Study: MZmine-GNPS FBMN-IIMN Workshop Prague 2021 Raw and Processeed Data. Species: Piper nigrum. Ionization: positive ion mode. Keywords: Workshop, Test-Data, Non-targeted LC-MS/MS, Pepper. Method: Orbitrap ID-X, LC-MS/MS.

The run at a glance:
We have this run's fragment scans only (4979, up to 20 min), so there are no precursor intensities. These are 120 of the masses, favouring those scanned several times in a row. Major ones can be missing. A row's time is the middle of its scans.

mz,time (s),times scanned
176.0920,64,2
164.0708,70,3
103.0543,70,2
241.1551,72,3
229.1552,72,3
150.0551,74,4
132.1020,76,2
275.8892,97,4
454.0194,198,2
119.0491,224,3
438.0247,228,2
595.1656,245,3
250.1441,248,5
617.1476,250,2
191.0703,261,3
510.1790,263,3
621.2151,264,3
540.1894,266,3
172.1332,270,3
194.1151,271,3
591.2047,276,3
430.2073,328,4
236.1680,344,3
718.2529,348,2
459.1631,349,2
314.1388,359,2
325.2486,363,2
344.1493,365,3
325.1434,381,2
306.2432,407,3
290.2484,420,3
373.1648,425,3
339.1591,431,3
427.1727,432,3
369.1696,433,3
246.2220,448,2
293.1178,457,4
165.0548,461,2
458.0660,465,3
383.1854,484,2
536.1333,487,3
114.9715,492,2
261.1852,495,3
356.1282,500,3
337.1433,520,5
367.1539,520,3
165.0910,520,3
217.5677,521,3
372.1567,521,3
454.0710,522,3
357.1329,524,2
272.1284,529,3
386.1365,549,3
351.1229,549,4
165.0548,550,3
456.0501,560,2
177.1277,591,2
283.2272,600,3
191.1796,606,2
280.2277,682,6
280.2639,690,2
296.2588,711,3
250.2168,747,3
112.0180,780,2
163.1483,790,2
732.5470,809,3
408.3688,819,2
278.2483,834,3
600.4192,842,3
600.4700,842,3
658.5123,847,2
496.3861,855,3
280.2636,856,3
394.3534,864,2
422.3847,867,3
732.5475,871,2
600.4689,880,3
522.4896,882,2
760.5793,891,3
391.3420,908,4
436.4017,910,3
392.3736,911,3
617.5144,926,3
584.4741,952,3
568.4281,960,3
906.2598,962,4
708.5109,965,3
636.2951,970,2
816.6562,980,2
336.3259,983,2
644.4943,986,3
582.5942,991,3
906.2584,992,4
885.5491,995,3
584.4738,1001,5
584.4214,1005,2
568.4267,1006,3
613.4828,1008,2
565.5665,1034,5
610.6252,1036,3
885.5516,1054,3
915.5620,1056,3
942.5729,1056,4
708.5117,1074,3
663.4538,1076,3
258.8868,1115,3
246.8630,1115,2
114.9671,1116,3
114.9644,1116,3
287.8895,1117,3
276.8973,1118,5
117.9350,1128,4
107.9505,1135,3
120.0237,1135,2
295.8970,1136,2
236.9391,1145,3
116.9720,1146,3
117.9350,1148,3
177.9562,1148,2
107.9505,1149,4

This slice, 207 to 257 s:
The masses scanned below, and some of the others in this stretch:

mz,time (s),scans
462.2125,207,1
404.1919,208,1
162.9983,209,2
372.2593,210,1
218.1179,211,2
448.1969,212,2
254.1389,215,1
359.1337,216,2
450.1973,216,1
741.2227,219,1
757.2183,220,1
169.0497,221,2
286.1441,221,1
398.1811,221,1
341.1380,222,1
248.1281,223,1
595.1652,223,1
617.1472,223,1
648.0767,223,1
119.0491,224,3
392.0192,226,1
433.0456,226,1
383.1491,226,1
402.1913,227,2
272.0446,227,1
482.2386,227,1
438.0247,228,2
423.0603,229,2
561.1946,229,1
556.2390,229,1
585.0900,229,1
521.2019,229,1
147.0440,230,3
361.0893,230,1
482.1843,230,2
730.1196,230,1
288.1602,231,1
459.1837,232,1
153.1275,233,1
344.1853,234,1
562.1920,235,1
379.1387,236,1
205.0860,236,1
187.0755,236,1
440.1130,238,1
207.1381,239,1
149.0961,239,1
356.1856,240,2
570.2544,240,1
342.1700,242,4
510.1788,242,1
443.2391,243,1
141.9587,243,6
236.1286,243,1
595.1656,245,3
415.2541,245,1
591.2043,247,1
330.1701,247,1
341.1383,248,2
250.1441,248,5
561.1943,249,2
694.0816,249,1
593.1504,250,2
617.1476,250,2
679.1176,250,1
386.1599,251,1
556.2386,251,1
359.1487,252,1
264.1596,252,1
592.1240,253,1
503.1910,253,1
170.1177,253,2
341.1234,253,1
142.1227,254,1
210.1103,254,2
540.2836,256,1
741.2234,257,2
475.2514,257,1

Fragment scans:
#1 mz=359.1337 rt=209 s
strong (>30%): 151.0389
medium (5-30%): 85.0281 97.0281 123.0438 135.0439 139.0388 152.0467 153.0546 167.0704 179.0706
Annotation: Likely formula C16H22O9 ([M+H]+, ion C16H23O9+).
Peak formulas, by exact mass:
- 85.0281 C4H5O2+
- 97.0281 C5H5O2+
- 123.0438 C7H7O2+
- 135.0439 C8H7O2+
- 139.0388 C7H7O3+
- 151.0389 C8H7O3+
- 153.0546 C8H9O3+
- 167.0704 C9H11O3+
- 179.0706 C10H11O3+
Possible structures for C16H22O9 [M+H]+ (probability):
- 38% sweroside, C=CC1C(OC2OC(CO)C(O)C(O)C2O)OC=C2C(=O)OCCC21
- 62% none of these

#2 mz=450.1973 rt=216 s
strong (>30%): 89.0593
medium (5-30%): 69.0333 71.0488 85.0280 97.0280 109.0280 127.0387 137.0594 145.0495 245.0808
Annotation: Likely formula C19H28O11 ([M+NH4]+, ion C19H32NO11+).
Peak formulas, by exact mass:
- 69.0333 C4H5O+
- 71.0488 C4H7O+
- 85.0280 C4H5O2+
- 89.0593 C4H9O2+
- 97.0280 C5H5O2+
- 109.0280 C6H5O2+
- 127.0387 C6H7O3+
- 137.0594 C8H9O2+
- 145.0495 C6H9O4+
- 245.0808 C14H13O4+

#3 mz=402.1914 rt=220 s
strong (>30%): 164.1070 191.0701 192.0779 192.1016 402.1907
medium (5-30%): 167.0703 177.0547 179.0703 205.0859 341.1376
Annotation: Likely formula C22H27NO6 ([M+H]+, ion C22H28NO6+).
Peak formulas, by exact mass:
- 164.1070 C10H14NO+
- 167.0703 C9H11O3+
- 177.0547 C10H9O3+
- 179.0703 C10H11O3+
- 191.0701 C11H11O3+
- 192.0779 C11H12O3+•
- 192.1016 C11H14NO2+
- 205.0859 C12H13O3+
- 341.1376 C20H21O5+
- 402.1907 C22H28NO6+ (precursor)

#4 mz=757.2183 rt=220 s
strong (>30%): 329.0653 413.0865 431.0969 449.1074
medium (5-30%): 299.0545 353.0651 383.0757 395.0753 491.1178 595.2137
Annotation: Composition C33H41O20+; not identified further. Likely class: Flavonoids.
Peak formulas, by exact mass:
- 299.0545 C16H11O6+
- 329.0653 C17H13O7+
- 353.0651 C19H13O7+
- 383.0757 C20H15O8+
- 395.0753 C21H15O8+
- 413.0865 C21H17O9+
- 431.0969 C21H19O10+
- 449.1074 C21H21O11+
- 491.1178 C23H23O12+

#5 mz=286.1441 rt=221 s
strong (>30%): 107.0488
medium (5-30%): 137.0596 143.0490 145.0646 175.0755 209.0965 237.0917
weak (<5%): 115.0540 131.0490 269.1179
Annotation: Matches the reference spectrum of Coclaurine. Formula C17H19NO3, ion [M+H]+, structure Oc1cc2c(cc1OC)CCNC2Cc1ccc(O)cc1. (Organoheterocyclic compounds / Isoquinolines and derivatives).
Peak formulas, by exact mass:
- 107.0488 C7H7O+ hydroxybenzyl
- 115.0540 C9H7+
- 131.0490 C9H7O+
- 137.0596 C8H9O2+
- 143.0490 C10H7O+
- 145.0646 C10H9O+
- 175.0755 C11H11O2+

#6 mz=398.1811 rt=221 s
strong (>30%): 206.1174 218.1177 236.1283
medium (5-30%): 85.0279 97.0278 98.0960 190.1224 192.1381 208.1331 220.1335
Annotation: Likely formula C19H27NO8 ([M+H]+, ion C19H28NO8+).
Peak formulas, by exact mass:
- 85.0279 C4H5O2+
- 97.0278 C5H5O2+
- 98.0960 C6H12N+
- 190.1224 C12H16NO+
- 192.1381 C12H18NO+
- 206.1174 C12H16NO2+
- 208.1331 C12H18NO2+
- 218.1177 C13H16NO2+
- 220.1335 C13H18NO2+
- 236.1283 C13H18NO3+

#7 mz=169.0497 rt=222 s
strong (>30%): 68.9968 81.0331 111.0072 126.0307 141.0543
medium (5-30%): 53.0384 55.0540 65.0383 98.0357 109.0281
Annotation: Composition C8H9O4+; not identified further.
Peak formulas, by exact mass:
- 53.0384 C4H5+
- 55.0540 C4H7+
- 65.0383 C5H5+
- 68.9968 C3HO2+
- 81.0331 C5H5O+
- 109.0281 C6H5O2+
- 111.0072 C5H3O3+
- 126.0307 C6H6O3+•
- 141.0543 C7H9O3+

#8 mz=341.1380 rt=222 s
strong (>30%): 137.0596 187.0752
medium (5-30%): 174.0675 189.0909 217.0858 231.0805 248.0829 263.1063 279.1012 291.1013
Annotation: Composition C20H21O5+; not identified further.
Peak formulas, by exact mass:
- 137.0596 C8H9O2+
- 174.0675 C11H10O2+•
- 187.0752 C12H11O2+
- 189.0909 C12H13O2+
- 217.0858 C13H13O3+
- 231.0805 C17H11O+
- 248.0829 C17H12O2+•
- 263.1063 C18H15O2+
- 279.1012 C18H15O3+
- 291.1013 C19H15O3+

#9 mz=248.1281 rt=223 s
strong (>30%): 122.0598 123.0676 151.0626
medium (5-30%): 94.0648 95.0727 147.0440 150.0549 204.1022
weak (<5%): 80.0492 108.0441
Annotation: Likely formula C14H17NO3 ([M+H]+, ion C14H18NO3+).
Peak formulas, by exact mass:
- 94.0648 C6H8N+
- 122.0598 C7H8NO+
- 123.0676 C7H9NO+•
- 147.0440 C9H7O2+
- 150.0549 C8H8NO2+
- 151.0626 C8H9NO2+•
- 204.1022 C12H14NO2+
Possible structures for C14H17NO3 [M+H]+ (probability):
- 28% Cc1ncc2c(c1O)C(C1CCCCC1=O)OC2
- 5% C#CCOc1c(C)ncc2c1COC(C)(C)OC2
- 67% none of these

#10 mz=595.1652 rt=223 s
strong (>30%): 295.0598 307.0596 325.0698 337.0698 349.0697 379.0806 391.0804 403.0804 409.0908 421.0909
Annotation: [M+H]+ of Vicenin 2 (C27H30O15); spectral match. C1(O)C(c2c(O)c(C3OC(CO)C(O)C(O)C3O)c3oc(-c4ccc(O)cc4)cc(=O)c3c2O)OC(CO)C(O)C1O. Class: Phenylpropanoids and polyketides / Flavonoids.
Peak formulas, by exact mass:
- 295.0598 C17H11O5+
- 307.0596 C18H11O5+
- 325.0698 C18H13O6+
- 337.0698 C19H13O6+

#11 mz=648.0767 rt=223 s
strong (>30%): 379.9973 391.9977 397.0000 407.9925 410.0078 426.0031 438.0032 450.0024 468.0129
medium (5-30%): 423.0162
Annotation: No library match. No confident formula. Neutral losses: C6H12O6 to 468.0129.

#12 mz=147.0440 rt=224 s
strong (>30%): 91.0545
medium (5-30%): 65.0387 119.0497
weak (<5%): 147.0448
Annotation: Composition C9H7O2+; not identified further. Possibly formed in the source.
Peak formulas, by exact mass:
- 65.0387 C5H5+
- 91.0545 C7H7+
- 119.0497 C8H7O+
- 147.0448 C9H7O2+ (precursor)

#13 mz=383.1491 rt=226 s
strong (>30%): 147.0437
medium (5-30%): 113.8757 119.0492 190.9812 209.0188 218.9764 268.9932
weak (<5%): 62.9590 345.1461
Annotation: Tentative composition C22H23O6+.
Peak formulas, by exact mass:
- 119.0492 C8H7O+
- 147.0437 C9H7O2+

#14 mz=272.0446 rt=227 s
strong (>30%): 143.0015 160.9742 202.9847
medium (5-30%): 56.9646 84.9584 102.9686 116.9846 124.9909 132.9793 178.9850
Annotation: Likely inorganic or metal-containing ion.

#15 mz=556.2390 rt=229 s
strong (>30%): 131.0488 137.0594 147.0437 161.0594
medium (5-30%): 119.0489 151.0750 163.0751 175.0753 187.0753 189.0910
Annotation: [M+NH4]+ of C26H34O12; a weak lead is COc1cc(C(OC2OC(CO)C(O)C(O)C2O)C(CO)Oc2ccc(C=CCO)cc2OC)ccc1O or something close to it.
Peak formulas, by exact mass:
- 119.0489 C8H7O+
- 131.0488 C9H7O+
- 137.0594 C8H9O2+
- 147.0437 C9H7O2+
- 151.0750 C9H11O2+
- 161.0594 C10H9O2+
- 163.0751 C10H11O2+
- 175.0753 C11H11O2+
- 187.0753 C12H11O2+
- 189.0910 C12H13O2+

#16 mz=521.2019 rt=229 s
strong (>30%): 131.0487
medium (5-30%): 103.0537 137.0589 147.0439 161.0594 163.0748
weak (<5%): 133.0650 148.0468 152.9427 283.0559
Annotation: Elutes with scan 15, and the two masses fit one molecule, C26H34O12, as [M+NH4]+ there and [M+H-H2O]+ here. The ion is then C26H33O11+.
Peak formulas, by exact mass:
- 103.0537 C8H7+
- 131.0487 C9H7O+
- 137.0589 C8H9O2+
- 147.0439 C9H7O2+
- 161.0594 C10H9O2+
- 163.0748 C10H11O2+

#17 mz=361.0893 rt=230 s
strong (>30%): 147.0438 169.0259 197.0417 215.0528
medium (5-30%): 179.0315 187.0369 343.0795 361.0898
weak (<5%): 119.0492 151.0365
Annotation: [M+Na]+, C16H18O8, c1cc(C=CC(=O)OC2CC(O)(C(=O)O)CC(O)C2O)ccc1O, 1,3,4-trihydroxy-5-[(E)-3-(4-hydroxyphenyl)prop-2-enoyl]oxycyclohexane-1-carboxylic acid [level 2]. Compound class: Organic oxygen compounds > Organooxygen compounds.
Peak formulas, by exact mass:
- 119.0492 C8H7O+
- 147.0438 C9H7O2+ coumaroyl acylium
- 169.0259 C9H6NaO2+
- 179.0315 C7H8NaO4+
- 187.0369 C9H8NaO3+
- 197.0417 C7H10NaO5+
- 215.0528 C7H12NaO6+
- 361.0898 C16H18NaO8+ (precursor)

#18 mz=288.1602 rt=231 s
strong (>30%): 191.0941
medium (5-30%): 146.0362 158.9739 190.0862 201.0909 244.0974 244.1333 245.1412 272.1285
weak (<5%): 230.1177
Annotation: Composition C17H22NO3+; not identified further.
Peak formulas, by exact mass:
- 190.0862 C11H12NO2+
- 191.0941 C11H13NO2+•
- 201.0909 C13H13O2+
- 230.1177 C14H16NO2+
- 244.1333 C15H18NO2+

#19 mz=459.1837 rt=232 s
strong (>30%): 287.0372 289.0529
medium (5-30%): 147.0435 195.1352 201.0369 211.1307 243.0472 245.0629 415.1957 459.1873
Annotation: Likely formula C19H32O11 ([M+Na]+, ion C19H32NaO11+).
Peak formulas, by exact mass:
- 147.0435 C9H7O2+
- 195.1352 C10H20NaO2+
- 201.0369 C6H10NaO6+
- 211.1307 C10H20NaO3+
- 243.0472 C8H12NaO7+
- 245.0629 C8H14NaO7+
- 287.0372 C9H12NaO9+
- 289.0529 C9H14NaO9+
- 459.1873 C19H32NaO11+ (precursor)

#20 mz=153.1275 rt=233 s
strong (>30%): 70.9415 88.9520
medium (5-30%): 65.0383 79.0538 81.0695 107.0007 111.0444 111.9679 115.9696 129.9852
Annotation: Likely formula C10H16O ([M+H]+, ion C10H17O+). Much of the strong signal is not assigned to this ion.

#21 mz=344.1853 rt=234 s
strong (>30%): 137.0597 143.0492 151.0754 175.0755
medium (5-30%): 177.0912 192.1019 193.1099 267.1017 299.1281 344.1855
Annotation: Likely formula C20H26NO4 ([M]+, ion C20H26NO4+). Likely class: Isoquinolines and derivatives.
Peak formulas, by exact mass:
- 137.0597 C8H9O2+
- 143.0492 C10H7O+
- 151.0754 C9H11O2+
- 175.0755 C11H11O2+
- 177.0912 C11H13O2+
- 192.1019 C11H14NO2+
- 267.1017 C17H15O3+
- 344.1855 C20H26NO4+ (precursor)
Possible structures for C20H26NO4 [M]+ (probability):
- 6% COc1cc(CC2c3cc(O)c(OC)cc3CC[N+]2(C)C)ccc1O
- 5% Tembetarine, COc1ccc(CC2c3cc(O)c(OC)cc3CC[N+]2(C)C)cc1O
- 4% COc1ccc(CC2c3cc(OC)c(O)cc3CC[N+]2(C)C)cc1O
- 85% none of these

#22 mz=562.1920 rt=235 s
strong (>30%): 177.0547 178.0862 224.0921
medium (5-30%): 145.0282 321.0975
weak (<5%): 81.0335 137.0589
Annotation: Likely formula C27H31NO12 ([M+H]+, ion C27H32NO12+).
Peak formulas, by exact mass:
- 145.0282 C9H5O2+
- 177.0547 C10H9O3+
- 178.0862 C10H12NO2+

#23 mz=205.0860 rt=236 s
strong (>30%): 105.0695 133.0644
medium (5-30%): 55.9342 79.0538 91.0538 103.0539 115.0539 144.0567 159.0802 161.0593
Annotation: Composition C12H13O3+; not identified further.
Peak formulas, by exact mass:
- 79.0538 C6H7+
- 91.0538 C7H7+
- 103.0539 C8H7+
- 105.0695 C8H9+
- 115.0539 C9H7+
- 133.0644 C9H9O+
- 144.0567 C10H8O+•
- 159.0802 C11H11O+
- 161.0593 C10H9O2+

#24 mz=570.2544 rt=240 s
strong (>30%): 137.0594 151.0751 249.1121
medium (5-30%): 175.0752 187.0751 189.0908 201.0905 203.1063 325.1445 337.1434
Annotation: Likely formula C27H36O12 ([M+NH4]+, ion C27H40NO12+). Likely class: Lignan glycosides.
Peak formulas, by exact mass:
- 137.0594 C8H9O2+
- 151.0751 C9H11O2+
- 175.0752 C11H11O2+
- 187.0751 C12H11O2+
- 189.0908 C12H13O2+
- 201.0905 C13H13O2+
- 203.1063 C13H15O2+
- 249.1121 C14H17O4+

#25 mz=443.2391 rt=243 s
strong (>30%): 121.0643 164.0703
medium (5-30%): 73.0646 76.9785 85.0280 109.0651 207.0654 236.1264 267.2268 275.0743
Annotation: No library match. No confident formula. By mass alone: 121.0643 C8H9O+, 85.0280 C4H5O2+, 73.0646 C4H9O+.

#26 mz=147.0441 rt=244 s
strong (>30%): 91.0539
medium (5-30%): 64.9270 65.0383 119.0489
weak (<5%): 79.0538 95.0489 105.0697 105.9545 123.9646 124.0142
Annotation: Composition C9H7O2+; not identified further.
Peak formulas, by exact mass:
- 65.0383 C5H5+
- 91.0539 C7H7+
- 119.0489 C8H7O+

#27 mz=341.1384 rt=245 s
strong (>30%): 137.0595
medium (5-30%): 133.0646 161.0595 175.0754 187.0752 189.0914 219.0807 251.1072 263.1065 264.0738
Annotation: Composition C20H21O5+; not identified further.
Peak formulas, by exact mass:
- 133.0646 C9H9O+
- 137.0595 C8H9O2+
- 161.0595 C10H9O2+
- 175.0754 C11H11O2+
- 187.0752 C12H11O2+
- 189.0914 C12H13O2+
- 219.0807 C16H11O+
- 263.1065 C18H15O2+

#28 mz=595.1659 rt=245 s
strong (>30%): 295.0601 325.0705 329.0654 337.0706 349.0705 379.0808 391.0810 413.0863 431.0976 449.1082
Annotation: Level 3: C27H30O15 | [M+H]+ | Vicenin 2 or isomer | O1C(CO)C(O)C(O)C(O)C1c1c(O)c(C2OC(CO)C(O)C(O)C2O)c(O)c2c(=O)cc(-c3ccc(O)cc3)oc12. Class: Phenylpropanoids and polyketides / Flavonoids.
Peak formulas, by exact mass:
- 295.0601 C17H11O5+
- 325.0705 C18H13O6+
- 337.0706 C19H13O6+

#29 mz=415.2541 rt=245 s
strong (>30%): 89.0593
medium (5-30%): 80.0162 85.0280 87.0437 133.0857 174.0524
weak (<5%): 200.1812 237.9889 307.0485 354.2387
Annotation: [M+H]+ of C18H38O10, probably Nonaethylene glycol, OCCOCCOCCOCCOCCOCCOCCOCCOCCO. Likely class: Organooxygen compounds.
Peak formulas, by exact mass:
- 85.0280 C4H5O2+
- 87.0437 C4H7O2+
- 89.0593 C4H9O2+
- 133.0857 C6H13O3+
Possible structures for C18H38O10 [M+H]+ (probability):
- 86% Nonaethylene glycol, OCCOCCOCCOCCOCCOCCOCCOCCOCCO
- 14% none of these

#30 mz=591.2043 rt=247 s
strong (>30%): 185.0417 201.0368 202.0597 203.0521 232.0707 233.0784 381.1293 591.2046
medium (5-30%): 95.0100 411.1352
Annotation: Likely formula C27H36O13 ([M+Na]+, ion C27H36NaO13+).
Peak formulas, by exact mass:
- 95.0100 C3H4NaO2+
- 185.0417 C6H10NaO5+
- 201.0368 C6H10NaO6+
- 202.0597 C10H11NaO3+•
- 203.0521 C6H12NaO6+
- 232.0707 C11H13NaO4+•
- 233.0784 C11H14NaO4+
- 381.1293 C20H22NaO6+
- 591.2046 C27H36NaO13+ (precursor)
Possible structures for C27H36O13 [M+Na]+ (probability):
- 45% COc1cc(C=CCO)ccc1OC(CO)C(OC1OC(CO)C(O)C(O)C1O)c1cc(OC)c(O)c(OC)c1
- 22% Guaiacylglycerol beta-sinapyl ether 7-O-glucoside, COc1cc(C(OC2OC(CO)C(O)C(O)C2O)C(CO)Oc2c(OC)cc(C=CCO)cc2OC)ccc1O
- 33% none of these

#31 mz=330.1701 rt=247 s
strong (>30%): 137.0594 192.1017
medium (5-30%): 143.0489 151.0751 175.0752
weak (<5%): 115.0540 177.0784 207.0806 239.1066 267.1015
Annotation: C19H23NO4, seen as [M+H]+. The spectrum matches Reticuline, COc1ccc(CC2c3cc(O)c(OC)cc3CCN2C)cc1O (MSI level 2). (Isoquinolines and derivatives).
Peak formulas, by exact mass:
- 115.0540 C9H7+
- 137.0594 C8H9O2+
- 143.0489 C10H7O+
- 151.0751 C9H11O2+
- 175.0752 C11H11O2+
- 192.1017 C11H14NO2+
- 239.1066 C16H15O2+
- 267.1015 C17H15O3+

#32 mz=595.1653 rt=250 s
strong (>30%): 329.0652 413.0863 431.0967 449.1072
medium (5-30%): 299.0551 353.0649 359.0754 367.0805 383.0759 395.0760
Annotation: Composition C27H31O15+; not identified further.
Peak formulas, by exact mass:
- 299.0551 C16H11O6+
- 329.0652 C17H13O7+
- 353.0649 C19H13O7+
- 359.0754 C18H15O8+
- 367.0805 C20H15O7+
- 383.0759 C20H15O8+
- 413.0863 C21H17O9+
- 431.0967 C21H19O10+
- 449.1072 C21H21O11+

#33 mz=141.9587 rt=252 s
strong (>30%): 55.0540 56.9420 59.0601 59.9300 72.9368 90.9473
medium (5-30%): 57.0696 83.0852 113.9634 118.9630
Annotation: Likely inorganic or metal-containing ion.

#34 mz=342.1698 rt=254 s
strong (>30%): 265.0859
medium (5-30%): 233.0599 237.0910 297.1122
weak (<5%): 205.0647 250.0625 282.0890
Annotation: Likely formula C20H24NO4 ([M]+, ion C20H24NO4+). Likely class: Aporphines.
Peak formulas, by exact mass:
- 237.0910 C16H13O2+
- 265.0859 C17H13O3+
- 297.1122 C18H17O4+
Possible structures (probability):
- 19% Magnoflorine, COc1cc2c3c(c1[O-])-c1c(ccc(OC)c1O)CC3[N+](C)(C)CC2 as [M+H]+
- 4% COc1cc2c(cc1O)CC1c3c(cc(O)c(OC)c3-2)CC[N+]1(C)C as [M]+
- 4% CCN1CCc2cc(OC)c(O)c3c2C1Cc1cc(O)c(OC)cc1-3 as [M+H]+
- 3% CCN1CCc2cc(O)c(OC)c3c2C1Cc1cc(O)c(OC)cc1-3 as [M+H]+
- 3% COc1cc2c(cc1O)-c1c(O)c(OC)cc3c1C(C2)[N+](C)(C)CC3 as [M]+ (in silico)
- 67% none of these

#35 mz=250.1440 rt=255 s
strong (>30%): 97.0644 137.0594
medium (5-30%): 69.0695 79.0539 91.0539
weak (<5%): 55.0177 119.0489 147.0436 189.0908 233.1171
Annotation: Composition C14H20NO3+; not identified further.
Peak formulas, by exact mass:
- 69.0695 C5H9+
- 79.0539 C6H7+
- 91.0539 C7H7+
- 97.0644 C6H9O+
- 119.0489 C8H7O+
- 137.0594 C8H9O2+
- 147.0436 C9H7O2+

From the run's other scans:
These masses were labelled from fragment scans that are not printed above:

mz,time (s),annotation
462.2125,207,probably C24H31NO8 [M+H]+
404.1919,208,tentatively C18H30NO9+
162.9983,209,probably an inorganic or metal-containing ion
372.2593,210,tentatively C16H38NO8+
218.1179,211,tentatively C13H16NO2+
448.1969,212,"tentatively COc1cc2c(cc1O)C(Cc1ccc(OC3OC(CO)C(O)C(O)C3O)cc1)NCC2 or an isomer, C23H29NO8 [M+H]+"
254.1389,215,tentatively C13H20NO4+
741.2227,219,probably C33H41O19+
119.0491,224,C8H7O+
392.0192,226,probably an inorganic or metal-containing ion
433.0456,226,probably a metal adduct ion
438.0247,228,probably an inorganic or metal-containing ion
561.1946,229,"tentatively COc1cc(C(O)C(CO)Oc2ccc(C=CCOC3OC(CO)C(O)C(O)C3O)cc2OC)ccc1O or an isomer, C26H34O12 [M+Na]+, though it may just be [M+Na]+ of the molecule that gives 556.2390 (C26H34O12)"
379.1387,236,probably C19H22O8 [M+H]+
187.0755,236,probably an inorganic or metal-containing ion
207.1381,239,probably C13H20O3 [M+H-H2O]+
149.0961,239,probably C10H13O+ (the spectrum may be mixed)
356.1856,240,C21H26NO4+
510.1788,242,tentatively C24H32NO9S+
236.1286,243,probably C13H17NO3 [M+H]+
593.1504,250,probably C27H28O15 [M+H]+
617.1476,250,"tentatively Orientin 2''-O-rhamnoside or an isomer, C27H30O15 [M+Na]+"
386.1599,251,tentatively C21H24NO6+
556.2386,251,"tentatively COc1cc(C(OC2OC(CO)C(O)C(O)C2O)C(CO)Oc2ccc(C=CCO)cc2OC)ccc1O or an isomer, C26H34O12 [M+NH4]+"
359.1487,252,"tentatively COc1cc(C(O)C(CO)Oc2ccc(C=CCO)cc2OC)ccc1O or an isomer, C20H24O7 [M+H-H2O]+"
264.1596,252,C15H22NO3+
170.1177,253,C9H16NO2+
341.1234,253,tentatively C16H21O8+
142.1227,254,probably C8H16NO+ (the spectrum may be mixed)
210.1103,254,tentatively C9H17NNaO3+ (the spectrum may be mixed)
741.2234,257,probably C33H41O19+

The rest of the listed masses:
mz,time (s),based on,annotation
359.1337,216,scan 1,probably C16H22O9 [M+H]+
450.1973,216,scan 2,probably C19H28O11 [M+NH4]+
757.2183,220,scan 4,C33H41O20+
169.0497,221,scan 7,C8H9O4+
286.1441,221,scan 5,"putatively Coclaurine, C17H19NO3 [M+H]+"
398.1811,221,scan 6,probably C19H27NO8 [M+H]+
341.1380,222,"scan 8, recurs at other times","C20H21O5+ (perhaps background, or a peak's tail)"
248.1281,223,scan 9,probably C14H17NO3 [M+H]+
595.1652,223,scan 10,"putatively Vicenin 2, C27H30O15 [M+H]+"
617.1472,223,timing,probably [M+Na]+ of the molecule that gives 595.1652 (putatively Vicenin 2)
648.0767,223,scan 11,no label
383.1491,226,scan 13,tentatively C22H23O6+
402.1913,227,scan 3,probably C22H27NO6 [M+H]+
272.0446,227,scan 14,probably an inorganic or metal-containing ion
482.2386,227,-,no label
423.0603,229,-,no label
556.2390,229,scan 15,"tentatively COc1cc(C(OC2OC(CO)C(O)C(O)C2O)C(CO)Oc2ccc(C=CCO)cc2OC)ccc1O or an isomer, C26H34O12 [M+NH4]+"
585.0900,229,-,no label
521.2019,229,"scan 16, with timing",probably [M+H-H2O]+ of the molecule that gives 556.2390 (C26H34O12)
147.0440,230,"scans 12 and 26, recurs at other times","C9H7O2+ (perhaps background, or a peak's tail)"
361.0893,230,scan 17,"putatively 1,3,4-trihydroxy-5-[(E)-3-(4-hydroxyphenyl)prop-2-enoyl]oxycyclohexane-1-carboxylic acid, C16H18O8 [M+Na]+"
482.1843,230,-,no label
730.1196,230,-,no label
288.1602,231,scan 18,C17H22NO3+
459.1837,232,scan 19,probably C19H32O11 [M+Na]+
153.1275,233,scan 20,probably C10H16O [M+H]+ (the spectrum may be mixed)
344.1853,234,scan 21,probably C20H26NO4 [M]+
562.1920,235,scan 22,probably C27H31NO12 [M+H]+
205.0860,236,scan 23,C12H13O3+
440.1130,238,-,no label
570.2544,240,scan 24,probably C27H36O12 [M+NH4]+
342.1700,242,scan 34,probably C20H24NO4 [M]+
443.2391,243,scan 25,no label
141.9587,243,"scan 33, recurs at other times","probably an inorganic or metal-containing ion (perhaps background, or a peak's tail)"
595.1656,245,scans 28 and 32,"tentatively Vicenin 2 or an isomer, C27H30O15 [M+H]+"
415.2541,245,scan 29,"likely Nonaethylene glycol, C18H38O10 [M+H]+, usually a lab contaminant"
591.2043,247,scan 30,probably C27H36O13 [M+Na]+
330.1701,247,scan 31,"putatively Reticuline, C19H23NO4 [M+H]+"
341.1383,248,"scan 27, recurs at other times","C20H21O5+ (perhaps background, or a peak's tail)"
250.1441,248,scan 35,C14H20NO3+
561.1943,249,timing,probably [M+Na]+ of the molecule that gives 556.2386 (C26H34O12)
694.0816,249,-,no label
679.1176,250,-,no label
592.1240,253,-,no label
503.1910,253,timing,probably [M+H-2H2O]+ of the molecule that gives 556.2386 (C26H34O12)
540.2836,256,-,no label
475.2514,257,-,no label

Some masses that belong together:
- At 223 s, 2 masses probably come from one molecule, putatively Vicenin 2 (C27H30O15): 595.1652 [M+H]+ and 617.1472 [M+Na]+.
- At 229 s, 2 masses probably come from one molecule, tentatively COc1cc(C(OC2OC(CO)C(O)C(O)C2O)C(CO)Oc2ccc(C=CCO)cc2OC)ccc1O or an isomer (C26H34O12): 556.2390 [M+NH4]+ and 521.2019 [M+H-H2O]+.
- At 251 s, 3 masses probably come from one molecule, tentatively COc1cc(C(OC2OC(CO)C(O)C(O)C2O)C(CO)Oc2ccc(C=CCO)cc2OC)ccc1O or an isomer (C26H34O12): 556.2386 [M+NH4]+, 561.1943 [M+Na]+ and 503.1910 [M+H-2H2O]+.